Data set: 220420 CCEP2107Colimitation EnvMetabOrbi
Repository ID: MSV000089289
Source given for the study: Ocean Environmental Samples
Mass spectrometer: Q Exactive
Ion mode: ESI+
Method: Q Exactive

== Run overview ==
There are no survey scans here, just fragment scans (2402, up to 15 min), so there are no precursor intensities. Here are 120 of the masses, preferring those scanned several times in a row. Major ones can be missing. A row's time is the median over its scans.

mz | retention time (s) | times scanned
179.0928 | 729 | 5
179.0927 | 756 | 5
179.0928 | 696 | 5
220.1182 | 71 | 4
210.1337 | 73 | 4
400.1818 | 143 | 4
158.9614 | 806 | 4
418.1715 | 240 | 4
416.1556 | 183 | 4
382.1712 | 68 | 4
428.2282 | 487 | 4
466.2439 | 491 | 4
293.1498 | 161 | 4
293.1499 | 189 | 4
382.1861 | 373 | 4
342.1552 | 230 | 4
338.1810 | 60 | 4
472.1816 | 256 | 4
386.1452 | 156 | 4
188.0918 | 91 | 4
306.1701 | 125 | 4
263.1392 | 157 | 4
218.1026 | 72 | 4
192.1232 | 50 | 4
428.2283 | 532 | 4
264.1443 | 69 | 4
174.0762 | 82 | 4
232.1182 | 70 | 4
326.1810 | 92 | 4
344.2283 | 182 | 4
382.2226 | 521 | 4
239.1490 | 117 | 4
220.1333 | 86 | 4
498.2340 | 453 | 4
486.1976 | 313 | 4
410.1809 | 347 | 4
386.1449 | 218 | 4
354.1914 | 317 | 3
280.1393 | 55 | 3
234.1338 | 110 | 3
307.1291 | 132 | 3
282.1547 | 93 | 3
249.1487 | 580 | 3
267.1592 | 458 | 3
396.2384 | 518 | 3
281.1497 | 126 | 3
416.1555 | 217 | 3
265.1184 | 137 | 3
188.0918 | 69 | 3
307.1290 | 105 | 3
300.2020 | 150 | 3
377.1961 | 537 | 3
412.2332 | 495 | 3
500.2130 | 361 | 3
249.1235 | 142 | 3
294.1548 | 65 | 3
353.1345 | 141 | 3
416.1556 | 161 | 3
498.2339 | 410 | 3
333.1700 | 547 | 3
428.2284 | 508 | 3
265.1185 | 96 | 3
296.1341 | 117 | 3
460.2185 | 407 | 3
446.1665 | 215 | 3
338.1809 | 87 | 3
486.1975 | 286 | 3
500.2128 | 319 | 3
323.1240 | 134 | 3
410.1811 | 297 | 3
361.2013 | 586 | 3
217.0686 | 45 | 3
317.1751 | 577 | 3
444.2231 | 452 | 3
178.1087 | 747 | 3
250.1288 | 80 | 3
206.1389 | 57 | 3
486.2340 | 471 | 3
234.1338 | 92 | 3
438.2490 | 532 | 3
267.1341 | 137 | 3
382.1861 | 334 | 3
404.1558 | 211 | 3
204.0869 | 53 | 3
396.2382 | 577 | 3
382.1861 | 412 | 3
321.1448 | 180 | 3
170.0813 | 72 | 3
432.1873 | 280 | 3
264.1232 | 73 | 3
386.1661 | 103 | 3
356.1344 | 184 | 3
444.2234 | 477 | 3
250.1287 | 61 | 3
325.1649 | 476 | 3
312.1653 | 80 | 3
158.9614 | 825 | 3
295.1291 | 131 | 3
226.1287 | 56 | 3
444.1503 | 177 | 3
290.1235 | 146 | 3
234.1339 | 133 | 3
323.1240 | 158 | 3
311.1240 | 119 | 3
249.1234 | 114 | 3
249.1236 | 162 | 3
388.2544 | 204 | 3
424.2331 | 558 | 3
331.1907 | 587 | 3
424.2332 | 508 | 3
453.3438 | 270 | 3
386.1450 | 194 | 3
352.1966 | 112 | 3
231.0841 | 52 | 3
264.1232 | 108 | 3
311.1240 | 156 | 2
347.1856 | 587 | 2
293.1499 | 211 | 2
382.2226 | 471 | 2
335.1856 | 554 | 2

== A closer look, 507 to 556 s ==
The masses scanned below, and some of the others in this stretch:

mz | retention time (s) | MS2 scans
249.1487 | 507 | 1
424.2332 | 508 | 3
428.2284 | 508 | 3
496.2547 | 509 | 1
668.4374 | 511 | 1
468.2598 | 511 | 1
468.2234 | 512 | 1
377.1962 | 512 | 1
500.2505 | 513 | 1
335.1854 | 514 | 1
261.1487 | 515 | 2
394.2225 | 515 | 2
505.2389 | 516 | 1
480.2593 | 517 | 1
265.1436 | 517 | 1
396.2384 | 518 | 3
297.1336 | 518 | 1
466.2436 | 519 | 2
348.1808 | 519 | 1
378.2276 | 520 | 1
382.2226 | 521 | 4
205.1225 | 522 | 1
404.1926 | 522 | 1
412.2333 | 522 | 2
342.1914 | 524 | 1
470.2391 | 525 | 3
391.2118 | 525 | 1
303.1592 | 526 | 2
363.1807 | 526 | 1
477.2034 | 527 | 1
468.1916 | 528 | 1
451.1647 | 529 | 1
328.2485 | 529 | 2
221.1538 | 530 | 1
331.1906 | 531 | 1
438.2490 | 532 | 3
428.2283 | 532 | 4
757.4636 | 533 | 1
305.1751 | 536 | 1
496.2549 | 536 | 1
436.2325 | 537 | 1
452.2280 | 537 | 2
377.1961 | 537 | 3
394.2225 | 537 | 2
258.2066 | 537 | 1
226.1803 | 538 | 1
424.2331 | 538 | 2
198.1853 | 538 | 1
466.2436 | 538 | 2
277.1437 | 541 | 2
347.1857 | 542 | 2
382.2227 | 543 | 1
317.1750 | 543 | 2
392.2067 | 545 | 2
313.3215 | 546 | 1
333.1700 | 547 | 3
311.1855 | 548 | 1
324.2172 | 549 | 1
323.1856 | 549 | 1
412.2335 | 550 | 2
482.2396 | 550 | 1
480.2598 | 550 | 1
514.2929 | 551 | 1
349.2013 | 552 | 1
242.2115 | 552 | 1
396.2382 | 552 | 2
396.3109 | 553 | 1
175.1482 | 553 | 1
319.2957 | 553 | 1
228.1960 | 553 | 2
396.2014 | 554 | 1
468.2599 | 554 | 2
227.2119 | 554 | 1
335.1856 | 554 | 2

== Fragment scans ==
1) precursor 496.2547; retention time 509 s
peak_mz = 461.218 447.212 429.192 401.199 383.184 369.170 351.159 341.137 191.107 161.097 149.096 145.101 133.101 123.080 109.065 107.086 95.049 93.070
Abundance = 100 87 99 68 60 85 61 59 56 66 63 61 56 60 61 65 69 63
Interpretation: The ion is C25H38NO9+.
Peaks: 461.218 C25H33O8+; 429.192 C24H29O7+; 369.170 C22H25O5+; 351.159 C22H23O4+; 191.107 C12H15O2+; 161.097 C11H13O+; 149.096 C10H13O+; 145.101 C11H13+; 133.101 C10H13+; 123.080 C8H11O+; 109.065 C7H9O+; 107.086 C8H11+; 95.049 C6H7O+; 93.070 C7H9+

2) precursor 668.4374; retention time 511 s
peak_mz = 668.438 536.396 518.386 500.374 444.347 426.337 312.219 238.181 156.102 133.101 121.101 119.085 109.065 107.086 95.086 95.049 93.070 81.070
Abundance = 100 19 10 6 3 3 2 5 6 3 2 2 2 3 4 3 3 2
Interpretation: Best ion formula, uncertain: C36H62NO10+.
Peaks: 668.438 precursor; 536.396 C31H54NO6+; 518.386 C31H52NO5+; 500.374 C31H50NO4+; 444.347 C28H46NO3+; 426.337 C28H44NO2+; 238.181 C14H24NO2+; 156.102 C8H14NO2+; 133.101 C10H13+; 121.101 C9H13+; 119.085 C9H11+; 109.065 C7H9O+; 107.086 C8H11+; 95.086 C7H11+; 95.049 C6H7O+; 93.070 C7H9+; 81.070 C6H9+

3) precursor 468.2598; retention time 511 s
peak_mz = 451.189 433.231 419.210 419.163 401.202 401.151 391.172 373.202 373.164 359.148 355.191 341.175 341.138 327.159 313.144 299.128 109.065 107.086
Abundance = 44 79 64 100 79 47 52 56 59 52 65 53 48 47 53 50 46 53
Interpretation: Likely formula C24H34O8 ([M+NH4]+, ion C24H38NO8+).

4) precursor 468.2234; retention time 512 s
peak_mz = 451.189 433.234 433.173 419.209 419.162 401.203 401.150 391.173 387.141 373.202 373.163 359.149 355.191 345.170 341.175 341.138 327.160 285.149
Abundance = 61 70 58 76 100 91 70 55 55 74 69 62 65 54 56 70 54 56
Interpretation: Likely formula C23H30O9 ([M+NH4]+, ion C23H34NO9+).
Peaks: 373.202 C22H29O5+; 359.149 C20H23O6+; 355.191 C22H27O4+; 345.170 C20H25O5+; 341.175 C21H25O4+; 341.138 C20H21O5+; 327.160 C20H23O4+; 285.149 C18H21O3+

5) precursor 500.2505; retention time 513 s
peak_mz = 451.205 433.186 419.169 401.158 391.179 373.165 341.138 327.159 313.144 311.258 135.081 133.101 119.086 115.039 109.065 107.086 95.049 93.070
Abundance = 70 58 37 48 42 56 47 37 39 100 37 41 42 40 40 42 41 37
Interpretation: Likely formula C24H34O10 ([M+NH4]+, ion C24H38NO10+).
Peaks: 433.186 C23H29O8+; 373.165 C21H25O6+; 311.258 C19H35O3+; 135.081 C9H11O+; 133.101 C10H13+; 119.086 C9H11+; 115.039 C5H7O3+; 109.065 C7H9O+; 107.086 C8H11+; 95.049 C6H7O+; 93.070 C7H9+

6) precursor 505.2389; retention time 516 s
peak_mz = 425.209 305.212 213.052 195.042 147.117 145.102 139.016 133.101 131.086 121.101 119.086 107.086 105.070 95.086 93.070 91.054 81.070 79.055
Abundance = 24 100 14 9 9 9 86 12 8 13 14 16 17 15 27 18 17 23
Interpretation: Fragments with one fitting formula: 147.117 C11H15+, 145.102 C11H13+, 133.101 C10H13+, 131.086 C10H11+, 121.101 C9H13+, 119.086 C9H11+, 107.086 C8H11+, 105.070 C8H9+, 95.086 C7H11+, 93.070 C7H9+, 91.054 C7H7+, 81.070 C6H9+, 79.055 C6H7+. Commonly read as 91.054 (benzyl or tropylium), though other structures fit.

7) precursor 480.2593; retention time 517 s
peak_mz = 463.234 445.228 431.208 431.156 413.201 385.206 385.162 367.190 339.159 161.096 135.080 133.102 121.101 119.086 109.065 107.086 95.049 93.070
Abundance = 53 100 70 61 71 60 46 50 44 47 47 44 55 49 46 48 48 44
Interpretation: Likely formula C25H34O8 ([M+NH4]+, ion C25H38NO8+).
Peaks: 463.234 C25H35O8+; 431.208 C24H31O7+; 367.190 C23H27O4+; 161.096 C11H13O+; 135.080 C9H11O+; 133.102 C10H13+; 121.101 C9H13+; 119.086 C9H11+; 109.065 C7H9O+; 107.086 C8H11+; 95.049 C6H7O+; 93.070 C7H9+

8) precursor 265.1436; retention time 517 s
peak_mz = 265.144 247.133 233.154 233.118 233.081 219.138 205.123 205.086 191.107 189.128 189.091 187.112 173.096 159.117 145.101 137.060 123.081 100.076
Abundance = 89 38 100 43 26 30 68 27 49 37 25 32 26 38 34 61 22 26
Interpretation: The ion is C15H21O4+.
Peaks: 265.144 precursor; 247.133 C15H19O3+; 233.118 C14H17O3+; 219.138 C14H19O2+; 205.123 C13H17O2+; 205.086 C12H13O3+; 191.107 C12H15O2+; 189.128 C13H17O+; 189.091 C12H13O2+; 187.112 C13H15O+; 173.096 C12H13O+; 159.117 C12H15+; 145.101 C11H13+; 137.060 C8H9O2+; 123.081 C8H11O+

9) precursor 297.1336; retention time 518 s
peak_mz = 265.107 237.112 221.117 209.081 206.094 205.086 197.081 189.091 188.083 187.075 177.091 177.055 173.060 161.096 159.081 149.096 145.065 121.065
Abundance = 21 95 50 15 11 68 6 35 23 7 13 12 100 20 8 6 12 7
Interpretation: Likely formula C15H20O6 ([M+H]+, ion C15H21O6+).
Peaks: 265.107 C14H17O5+; 237.112 C13H17O4+; 221.117 C13H17O3+; 209.081 C11H13O4+; 206.094 C12H14O3+•; 205.086 C12H13O3+; 197.081 C10H13O4+; 189.091 C12H13O2+; 188.083 C12H12O2+•; 187.075 C12H11O2+; 177.091 C11H13O2+; 177.055 C10H9O3+; 161.096 C11H13O+; 159.081 C11H11O+; 149.096 C10H13O+; 145.065 C10H9O+; 121.065 C8H9O+

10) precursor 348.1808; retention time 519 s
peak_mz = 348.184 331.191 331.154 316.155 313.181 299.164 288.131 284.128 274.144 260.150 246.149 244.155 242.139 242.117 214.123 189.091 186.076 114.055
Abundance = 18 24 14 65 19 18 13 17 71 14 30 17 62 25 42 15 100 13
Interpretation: Best ion formula, uncertain: C19H26NO5+.
Peaks: 348.184 precursor; 331.154 C19H23O5+; 316.155 C18H22NO4+; 284.128 C17H18NO3+; 274.144 C16H20NO3+; 260.150 C12H22NO5+; 246.149 C15H20NO2+; 244.155 C12H22NO4+; 242.139 C12H20NO4+; 242.117 C15H16NO2+; 214.123 C14H16NO+; 189.091 C12H13O2+; 186.076 C8H12NO4+; 114.055 C5H8NO2+

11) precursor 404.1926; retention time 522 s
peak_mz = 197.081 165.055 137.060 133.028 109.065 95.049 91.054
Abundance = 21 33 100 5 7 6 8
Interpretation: Best ion formula, uncertain: C18H30NO9+.
Peaks: 197.081 C10H13O4+; 165.055 C9H9O3+; 137.060 C8H9O2+; 133.028 C8H5O2+; 109.065 C7H9O+; 95.049 C6H7O+; 91.054 C7H7+

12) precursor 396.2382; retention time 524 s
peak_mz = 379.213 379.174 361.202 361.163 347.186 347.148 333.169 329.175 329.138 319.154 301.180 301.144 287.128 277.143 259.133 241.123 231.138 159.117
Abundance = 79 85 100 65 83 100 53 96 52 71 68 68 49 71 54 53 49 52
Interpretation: Likely formula C21H30O6 ([M+NH4]+, ion C21H34NO6+).
Peaks: 379.213 C21H31O6+; 361.202 C21H29O5+; 347.186 C20H27O5+; 333.169 C19H25O5+; 329.175 C20H25O4+; 319.154 C18H23O5+; 301.180 C19H25O3+; 301.144 C18H21O4+; 277.143 C16H21O4+; 231.138 C15H19O2+; 159.117 C12H15+

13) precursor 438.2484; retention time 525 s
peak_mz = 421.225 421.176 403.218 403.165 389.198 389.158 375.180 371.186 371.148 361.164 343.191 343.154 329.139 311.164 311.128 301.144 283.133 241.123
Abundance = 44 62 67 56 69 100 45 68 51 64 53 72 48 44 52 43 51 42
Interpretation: Likely formula C23H32O7 ([M+NH4]+, ion C23H36NO7+).
Peaks: 375.180 C21H27O6+; 371.186 C22H27O5+; 361.164 C20H25O6+; 343.191 C21H27O4+; 343.154 C20H23O5+; 311.164 C20H23O3+

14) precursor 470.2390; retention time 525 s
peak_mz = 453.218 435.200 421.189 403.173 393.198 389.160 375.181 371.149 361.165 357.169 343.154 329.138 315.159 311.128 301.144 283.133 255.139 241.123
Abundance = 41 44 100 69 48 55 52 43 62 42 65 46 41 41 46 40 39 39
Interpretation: Likely formula C23H32O9 ([M+NH4]+, ion C23H36NO9+).
Peaks: 389.160 C21H25O7+; 375.181 C21H27O6+; 371.149 C21H23O6+; 361.165 C20H25O6+; 357.169 C21H25O5+; 343.154 C20H23O5+; 255.139 C17H19O2+; 241.123 C16H17O2+

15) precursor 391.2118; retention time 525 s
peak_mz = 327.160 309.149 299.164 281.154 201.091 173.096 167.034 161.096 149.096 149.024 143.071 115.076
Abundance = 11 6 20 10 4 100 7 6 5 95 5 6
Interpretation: The ion is C22H31O6+.
Peaks: 327.160 C20H23O4+; 309.149 C20H21O3+; 299.164 C19H23O3+; 281.154 C19H21O2+; 201.091 C13H13O2+; 173.096 C12H13O+; 167.034 C8H7O4+; 161.096 C11H13O+; 149.096 C10H13O+; 149.024 C8H5O3+; 143.071 C7H11O3+; 115.076 C6H11O2+

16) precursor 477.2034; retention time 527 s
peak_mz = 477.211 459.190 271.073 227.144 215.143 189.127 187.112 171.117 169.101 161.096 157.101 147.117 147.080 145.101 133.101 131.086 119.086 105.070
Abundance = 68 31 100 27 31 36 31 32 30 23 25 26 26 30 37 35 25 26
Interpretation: Candidate ion formulas, none certain: C25H34O7P+, score 0.72. The first would be C25H33O7P as [M+H]+. If C25H34O7P+: fragments: 271.073 C12H16O5P+, 227.144 C16H19O+, 215.143 C15H19O+, 189.127 C13H17O+, 187.112 C13H15O+, 171.117 C13H15+, 169.101 C13H13+, 161.096 C11H13O+, 157.101 C12H13+, 147.117 C11H15+, 147.080 C10H11O+, 145.101 C11H13+, 133.101 C10H13+, 131.086 C10H11+, 119.086 C9H11+, 105.070 C8H9+.

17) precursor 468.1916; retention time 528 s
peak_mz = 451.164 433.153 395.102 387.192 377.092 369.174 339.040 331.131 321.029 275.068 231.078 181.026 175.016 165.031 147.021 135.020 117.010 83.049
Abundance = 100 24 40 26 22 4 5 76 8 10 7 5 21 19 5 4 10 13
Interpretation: Losses from the precursor: NH3 to 451.164. Fragments with one fitting formula: 83.049 C5H7O+.

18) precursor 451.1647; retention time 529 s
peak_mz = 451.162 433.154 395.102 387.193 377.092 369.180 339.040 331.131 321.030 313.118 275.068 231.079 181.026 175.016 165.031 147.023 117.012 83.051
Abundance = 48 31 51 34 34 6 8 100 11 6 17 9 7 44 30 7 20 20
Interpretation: Best ion formula, uncertain: C19H33O8P2+.
Peaks: 451.162 precursor; 433.154 C19H31O7P2+; 395.102 C15H25O8P2+; 377.092 C15H23O7P2+; 339.040 C11H17O8P2+; 321.030 C11H15O7P2+; 231.079 C10H16O4P+; 181.026 C5H10O5P+; 175.016 C6H8O4P+; 165.031 C5H10O4P+

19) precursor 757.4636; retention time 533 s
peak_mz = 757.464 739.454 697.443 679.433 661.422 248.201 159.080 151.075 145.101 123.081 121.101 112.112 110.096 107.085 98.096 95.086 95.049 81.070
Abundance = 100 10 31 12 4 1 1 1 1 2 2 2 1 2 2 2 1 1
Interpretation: Likely formula C42H64N2O10 ([M+H]+, ion C42H65N2O10+).
Peaks: 757.464 precursor; 739.454 C42H63N2O9+; 697.443 C40H61N2O8+; 679.433 C40H59N2O7+; 661.422 C40H57N2O6+; 248.201 C16H26NO+; 159.080 C11H11O+; 151.075 C9H11O2+; 145.101 C11H13+; 123.081 C8H11O+; 121.101 C9H13+; 112.112 C7H14N+; 110.096 C7H12N+; 107.085 C8H11+; 98.096 C6H12N+; 95.086 C7H11+; 95.049 C6H7O+; 81.070 C6H9+
Structure candidates for C42H64N2O10 [M+H]+, most likely first: 0.05 CNCCNCC1(O)C2OC(=O)C=C2C2C(CC3(O)C2(C)CCC2C3(O)CC3CC(C(C)C4CCCC4)CCC4C(O)CCC2(C=O)C34OC(C)=O)C1O (in silico); 0.03 CNCCNCC1(O)C2OC(=O)C=C2C2C(CC3(OC(C)=O)C2(C)CCC2C3(O)CC3CC(C(C)C4CCCC4)CCC4C(O)CCC2(C=O)C34O)C1O (in silico); 0.03 CNCCNCC1(O)C2OC(=O)C=C2C2C(CC3(O)C2(C)CCC2C3(O)CC3CC(C(C)C4CCCC4)CCC4C(OC(C)=O)CCC2(C=O)C34O)C1O (in silico); 0.89 something else

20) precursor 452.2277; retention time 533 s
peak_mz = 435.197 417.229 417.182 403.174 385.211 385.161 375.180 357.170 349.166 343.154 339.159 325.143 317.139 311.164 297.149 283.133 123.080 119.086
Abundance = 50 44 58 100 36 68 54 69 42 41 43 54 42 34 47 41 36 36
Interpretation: The ion is C23H34NO8+.
Peaks: 385.211 C19H31NO7+•; 375.180 C21H27O6+; 357.170 C21H25O5+; 349.166 C19H25O6+; 343.154 C20H23O5+; 339.159 C21H23O4+; 325.143 C20H21O4+; 317.139 C18H21O5+; 311.164 C20H23O3+; 123.080 C8H11O+; 119.086 C9H11+

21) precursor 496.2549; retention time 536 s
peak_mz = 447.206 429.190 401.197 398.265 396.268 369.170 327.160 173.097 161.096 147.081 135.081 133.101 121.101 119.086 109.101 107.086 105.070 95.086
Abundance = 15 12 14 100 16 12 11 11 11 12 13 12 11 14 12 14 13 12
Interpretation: Likely formula C25H34O9 ([M+NH4]+, ion C25H38NO9+). A better scan would help confirm this.
Peaks: 401.197 C23H29O6+; 369.170 C22H25O5+; 173.097 C12H13O+; 161.096 C11H13O+; 147.081 C10H11O+; 135.081 C9H11O+; 133.101 C10H13+; 121.101 C9H13+; 119.086 C9H11+; 109.101 C8H13+; 107.086 C8H11+; 105.070 C8H9+; 95.086 C7H11+

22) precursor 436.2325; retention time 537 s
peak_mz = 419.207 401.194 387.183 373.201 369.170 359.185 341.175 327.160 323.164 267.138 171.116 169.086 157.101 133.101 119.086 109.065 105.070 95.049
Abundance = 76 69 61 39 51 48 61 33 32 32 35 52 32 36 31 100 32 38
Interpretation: Best ion formula, uncertain: C23H34NO7+. This ion alone may not settle the call.
Peaks: 419.207 C23H31O7+; 373.201 C22H29O5+; 369.170 C22H25O5+; 359.185 C21H27O5+; 341.175 C21H25O4+; 327.160 C20H23O4+; 323.164 C21H23O3+; 171.116 C13H15+; 169.086 C9H13O3+; 157.101 C12H13+; 133.101 C10H13+; 119.086 C9H11+; 109.065 C7H9O+; 105.070 C8H9+; 95.049 C6H7O+

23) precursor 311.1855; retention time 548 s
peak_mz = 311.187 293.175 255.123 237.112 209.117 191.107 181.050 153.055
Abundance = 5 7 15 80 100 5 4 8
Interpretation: Likely formula C17H26O5 ([M+H]+, ion C17H27O5+).
Peaks: 311.187 precursor; 293.175 C17H25O4+; 255.123 C13H19O5+; 237.112 C13H17O4+; 209.117 C12H17O3+; 191.107 C12H15O2+; 181.050 C9H9O4+; 153.055 C8H9O3+

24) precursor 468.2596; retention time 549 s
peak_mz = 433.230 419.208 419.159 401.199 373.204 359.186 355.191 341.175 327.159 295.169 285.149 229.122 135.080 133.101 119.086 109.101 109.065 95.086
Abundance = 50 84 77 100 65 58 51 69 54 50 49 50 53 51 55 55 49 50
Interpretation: Likely formula C24H34O8 ([M+NH4]+, ion C24H38NO8+).
Peaks: 419.208 C23H31O7+; 359.186 C21H27O5+; 355.191 C22H27O4+; 341.175 C21H25O4+; 229.122 C15H17O2+; 135.080 C9H11O+; 133.101 C10H13+; 119.086 C9H11+; 109.101 C8H13+; 109.065 C7H9O+; 95.086 C7H11+

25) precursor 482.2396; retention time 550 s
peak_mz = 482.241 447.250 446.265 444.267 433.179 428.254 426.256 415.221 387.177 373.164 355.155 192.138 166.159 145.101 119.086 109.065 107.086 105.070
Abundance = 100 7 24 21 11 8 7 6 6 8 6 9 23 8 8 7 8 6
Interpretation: The ion is C24H36NO9+. A better scan would help confirm this.
Peaks: 482.241 precursor; 415.221 C20H33NO8+•; 373.164 C21H25O6+; 355.155 C21H23O5+; 192.138 C12H18NO+; 166.159 C11H20N+; 145.101 C11H13+; 119.086 C9H11+; 109.065 C7H9O+; 107.086 C8H11+; 105.070 C8H9+

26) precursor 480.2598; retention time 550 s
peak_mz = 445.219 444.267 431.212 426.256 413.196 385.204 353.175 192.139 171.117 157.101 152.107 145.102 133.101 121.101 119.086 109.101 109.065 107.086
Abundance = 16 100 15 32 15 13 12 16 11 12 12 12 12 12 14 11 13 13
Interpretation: Likely formula C25H34O8 ([M+NH4]+, ion C25H38NO8+).

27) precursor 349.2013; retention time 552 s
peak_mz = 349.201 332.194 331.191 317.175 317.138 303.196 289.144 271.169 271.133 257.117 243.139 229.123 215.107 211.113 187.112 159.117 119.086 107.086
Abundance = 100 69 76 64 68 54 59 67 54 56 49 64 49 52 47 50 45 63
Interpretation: Likely formula C20H28O5 ([M+H]+, ion C20H29O5+).
Peaks: 349.201 precursor; 331.191 C20H27O4+; 317.175 C19H25O4+; 303.196 C19H27O3+; 289.144 C17H21O4+; 271.169 C18H23O2+; 271.133 C17H19O3+; 243.139 C16H19O2+; 229.123 C15H17O2+; 215.107 C14H15O2+; 187.112 C13H15O+; 159.117 C12H15+; 119.086 C9H11+; 107.086 C8H11+

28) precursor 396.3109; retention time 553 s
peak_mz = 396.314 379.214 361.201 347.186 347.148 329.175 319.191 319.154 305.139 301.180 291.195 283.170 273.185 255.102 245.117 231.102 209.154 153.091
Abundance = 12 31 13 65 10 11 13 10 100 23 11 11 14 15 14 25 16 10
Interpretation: Best ion formula, uncertain: C23H42NO4+. A better scan would help confirm this. Much of the strong signal is not assigned to this ion.

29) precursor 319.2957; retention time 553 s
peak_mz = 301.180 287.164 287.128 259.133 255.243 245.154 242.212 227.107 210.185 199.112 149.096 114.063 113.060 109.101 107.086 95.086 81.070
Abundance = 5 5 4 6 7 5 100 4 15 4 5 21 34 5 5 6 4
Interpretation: Fragments with one fitting formula: 113.060 C6H9O2+, 109.101 C8H13+, 95.086 C7H11+.

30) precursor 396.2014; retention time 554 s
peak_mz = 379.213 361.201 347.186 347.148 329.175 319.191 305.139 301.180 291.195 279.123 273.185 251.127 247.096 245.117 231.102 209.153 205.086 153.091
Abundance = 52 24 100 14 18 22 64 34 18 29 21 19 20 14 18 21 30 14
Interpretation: Likely formula C20H26O7 ([M+NH4]+, ion C20H30NO7+).
Peaks: 347.148 C19H23O6+; 319.191 C19H27O4+; 305.139 C17H21O5+; 301.180 C19H25O3+; 291.195 C18H27O3+; 279.123 C15H19O5+; 273.185 C18H25O2+; 247.096 C14H15O4+; 245.117 C15H17O3+; 231.102 C14H15O3+; 209.153 C13H21O2+; 205.086 C12H13O3+; 153.091 C9H13O2+
Structure candidates for C20H26O7 [M+NH4]+, most likely first: 0.12 COC(=O)CC1OC(=O)C=C2C3(C)CCCC(C)(C(C)=O)C3C(O)C3OC213; 0.88 something else

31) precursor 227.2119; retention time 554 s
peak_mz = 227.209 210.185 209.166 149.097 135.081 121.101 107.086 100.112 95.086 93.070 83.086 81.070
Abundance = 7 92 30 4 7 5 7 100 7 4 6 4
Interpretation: Likely formula C13H26N2O ([M+H]+, ion C13H27N2O+).
Peaks: 210.185 C13H24NO+; 121.101 C9H13+; 107.086 C8H11+; 100.112 C6H14N+; 95.086 C7H11+; 93.070 C7H9+; 83.086 C6H11+; 81.070 C6H9+

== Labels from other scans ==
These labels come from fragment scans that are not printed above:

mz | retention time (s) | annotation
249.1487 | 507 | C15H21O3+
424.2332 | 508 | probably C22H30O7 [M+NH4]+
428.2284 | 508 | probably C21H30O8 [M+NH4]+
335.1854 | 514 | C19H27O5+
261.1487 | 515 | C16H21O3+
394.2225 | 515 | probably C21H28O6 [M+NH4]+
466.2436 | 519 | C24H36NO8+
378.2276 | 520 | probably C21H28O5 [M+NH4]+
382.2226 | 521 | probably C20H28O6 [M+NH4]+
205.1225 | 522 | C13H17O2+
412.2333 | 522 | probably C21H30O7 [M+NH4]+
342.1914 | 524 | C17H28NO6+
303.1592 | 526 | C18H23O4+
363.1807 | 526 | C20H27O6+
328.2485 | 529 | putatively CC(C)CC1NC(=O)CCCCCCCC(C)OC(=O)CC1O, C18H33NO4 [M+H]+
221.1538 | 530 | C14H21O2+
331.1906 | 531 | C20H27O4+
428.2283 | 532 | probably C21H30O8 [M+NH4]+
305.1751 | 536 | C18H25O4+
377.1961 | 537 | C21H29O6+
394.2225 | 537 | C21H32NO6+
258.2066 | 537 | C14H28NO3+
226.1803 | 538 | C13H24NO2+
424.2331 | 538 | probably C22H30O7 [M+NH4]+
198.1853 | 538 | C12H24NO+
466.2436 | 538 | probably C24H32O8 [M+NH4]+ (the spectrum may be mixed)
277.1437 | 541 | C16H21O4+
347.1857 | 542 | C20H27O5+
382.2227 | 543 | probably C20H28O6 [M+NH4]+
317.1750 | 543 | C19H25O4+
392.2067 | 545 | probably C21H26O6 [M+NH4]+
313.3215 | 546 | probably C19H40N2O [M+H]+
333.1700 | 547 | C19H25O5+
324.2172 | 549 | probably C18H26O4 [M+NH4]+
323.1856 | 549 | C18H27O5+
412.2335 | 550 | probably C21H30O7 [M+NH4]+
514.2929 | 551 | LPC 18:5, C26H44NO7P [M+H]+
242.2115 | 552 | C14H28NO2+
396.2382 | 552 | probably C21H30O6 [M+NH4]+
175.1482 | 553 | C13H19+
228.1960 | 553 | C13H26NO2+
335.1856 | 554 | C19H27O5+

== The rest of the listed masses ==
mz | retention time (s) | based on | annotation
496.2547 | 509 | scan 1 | C25H38NO9+
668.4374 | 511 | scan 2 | tentatively C36H62NO10+
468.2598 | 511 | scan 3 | probably C24H34O8 [M+NH4]+
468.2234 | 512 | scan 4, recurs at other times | probably C23H30O9 [M+NH4]+ (perhaps background, or a peak's tail)
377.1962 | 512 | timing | probably [M+H]+ of the molecule that gives 394.2225 (C21H28O6)
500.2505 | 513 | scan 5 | probably C24H34O10 [M+NH4]+
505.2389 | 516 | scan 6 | not assigned
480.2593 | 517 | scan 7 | probably C25H34O8 [M+NH4]+
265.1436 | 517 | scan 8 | C15H21O4+
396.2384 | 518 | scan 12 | probably C21H30O6 [M+NH4]+
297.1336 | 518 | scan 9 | probably C15H20O6 [M+H]+
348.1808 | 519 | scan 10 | tentatively C19H26NO5+
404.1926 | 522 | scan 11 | tentatively C18H30NO9+
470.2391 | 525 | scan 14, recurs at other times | probably C23H32O9 [M+NH4]+ (perhaps background, or a peak's tail)
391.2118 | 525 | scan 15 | C22H31O6+
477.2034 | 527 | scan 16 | not assigned
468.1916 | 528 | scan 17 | not assigned
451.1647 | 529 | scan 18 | tentatively C19H33O8P2+
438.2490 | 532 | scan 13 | probably C23H32O7 [M+NH4]+
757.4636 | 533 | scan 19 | probably C42H64N2O10 [M+H]+
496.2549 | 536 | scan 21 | probably C25H34O9 [M+NH4]+
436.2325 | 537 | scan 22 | tentatively C23H34NO7+
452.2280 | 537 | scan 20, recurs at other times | C23H34NO8+ (perhaps background, or a peak's tail)
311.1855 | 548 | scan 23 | probably C17H26O5 [M+H]+
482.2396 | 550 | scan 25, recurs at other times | probably C24H36NO9+ (perhaps background, or a peak's tail)
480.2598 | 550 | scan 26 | probably C25H34O8 [M+NH4]+
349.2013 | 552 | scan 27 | probably C20H28O5 [M+H]+
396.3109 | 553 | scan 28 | tentatively C23H42NO4+ (the spectrum may be mixed)
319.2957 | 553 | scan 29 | not assigned
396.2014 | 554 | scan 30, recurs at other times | probably C20H26O7 [M+NH4]+ (perhaps background, or a peak's tail)
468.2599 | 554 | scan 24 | probably C24H34O8 [M+NH4]+
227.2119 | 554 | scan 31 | probably C13H26N2O [M+H]+

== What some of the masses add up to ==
- At 515 s, 2 masses probably come from one molecule, C21H28O6: 394.2225 [M+NH4]+ and 377.1962 [M+H]+.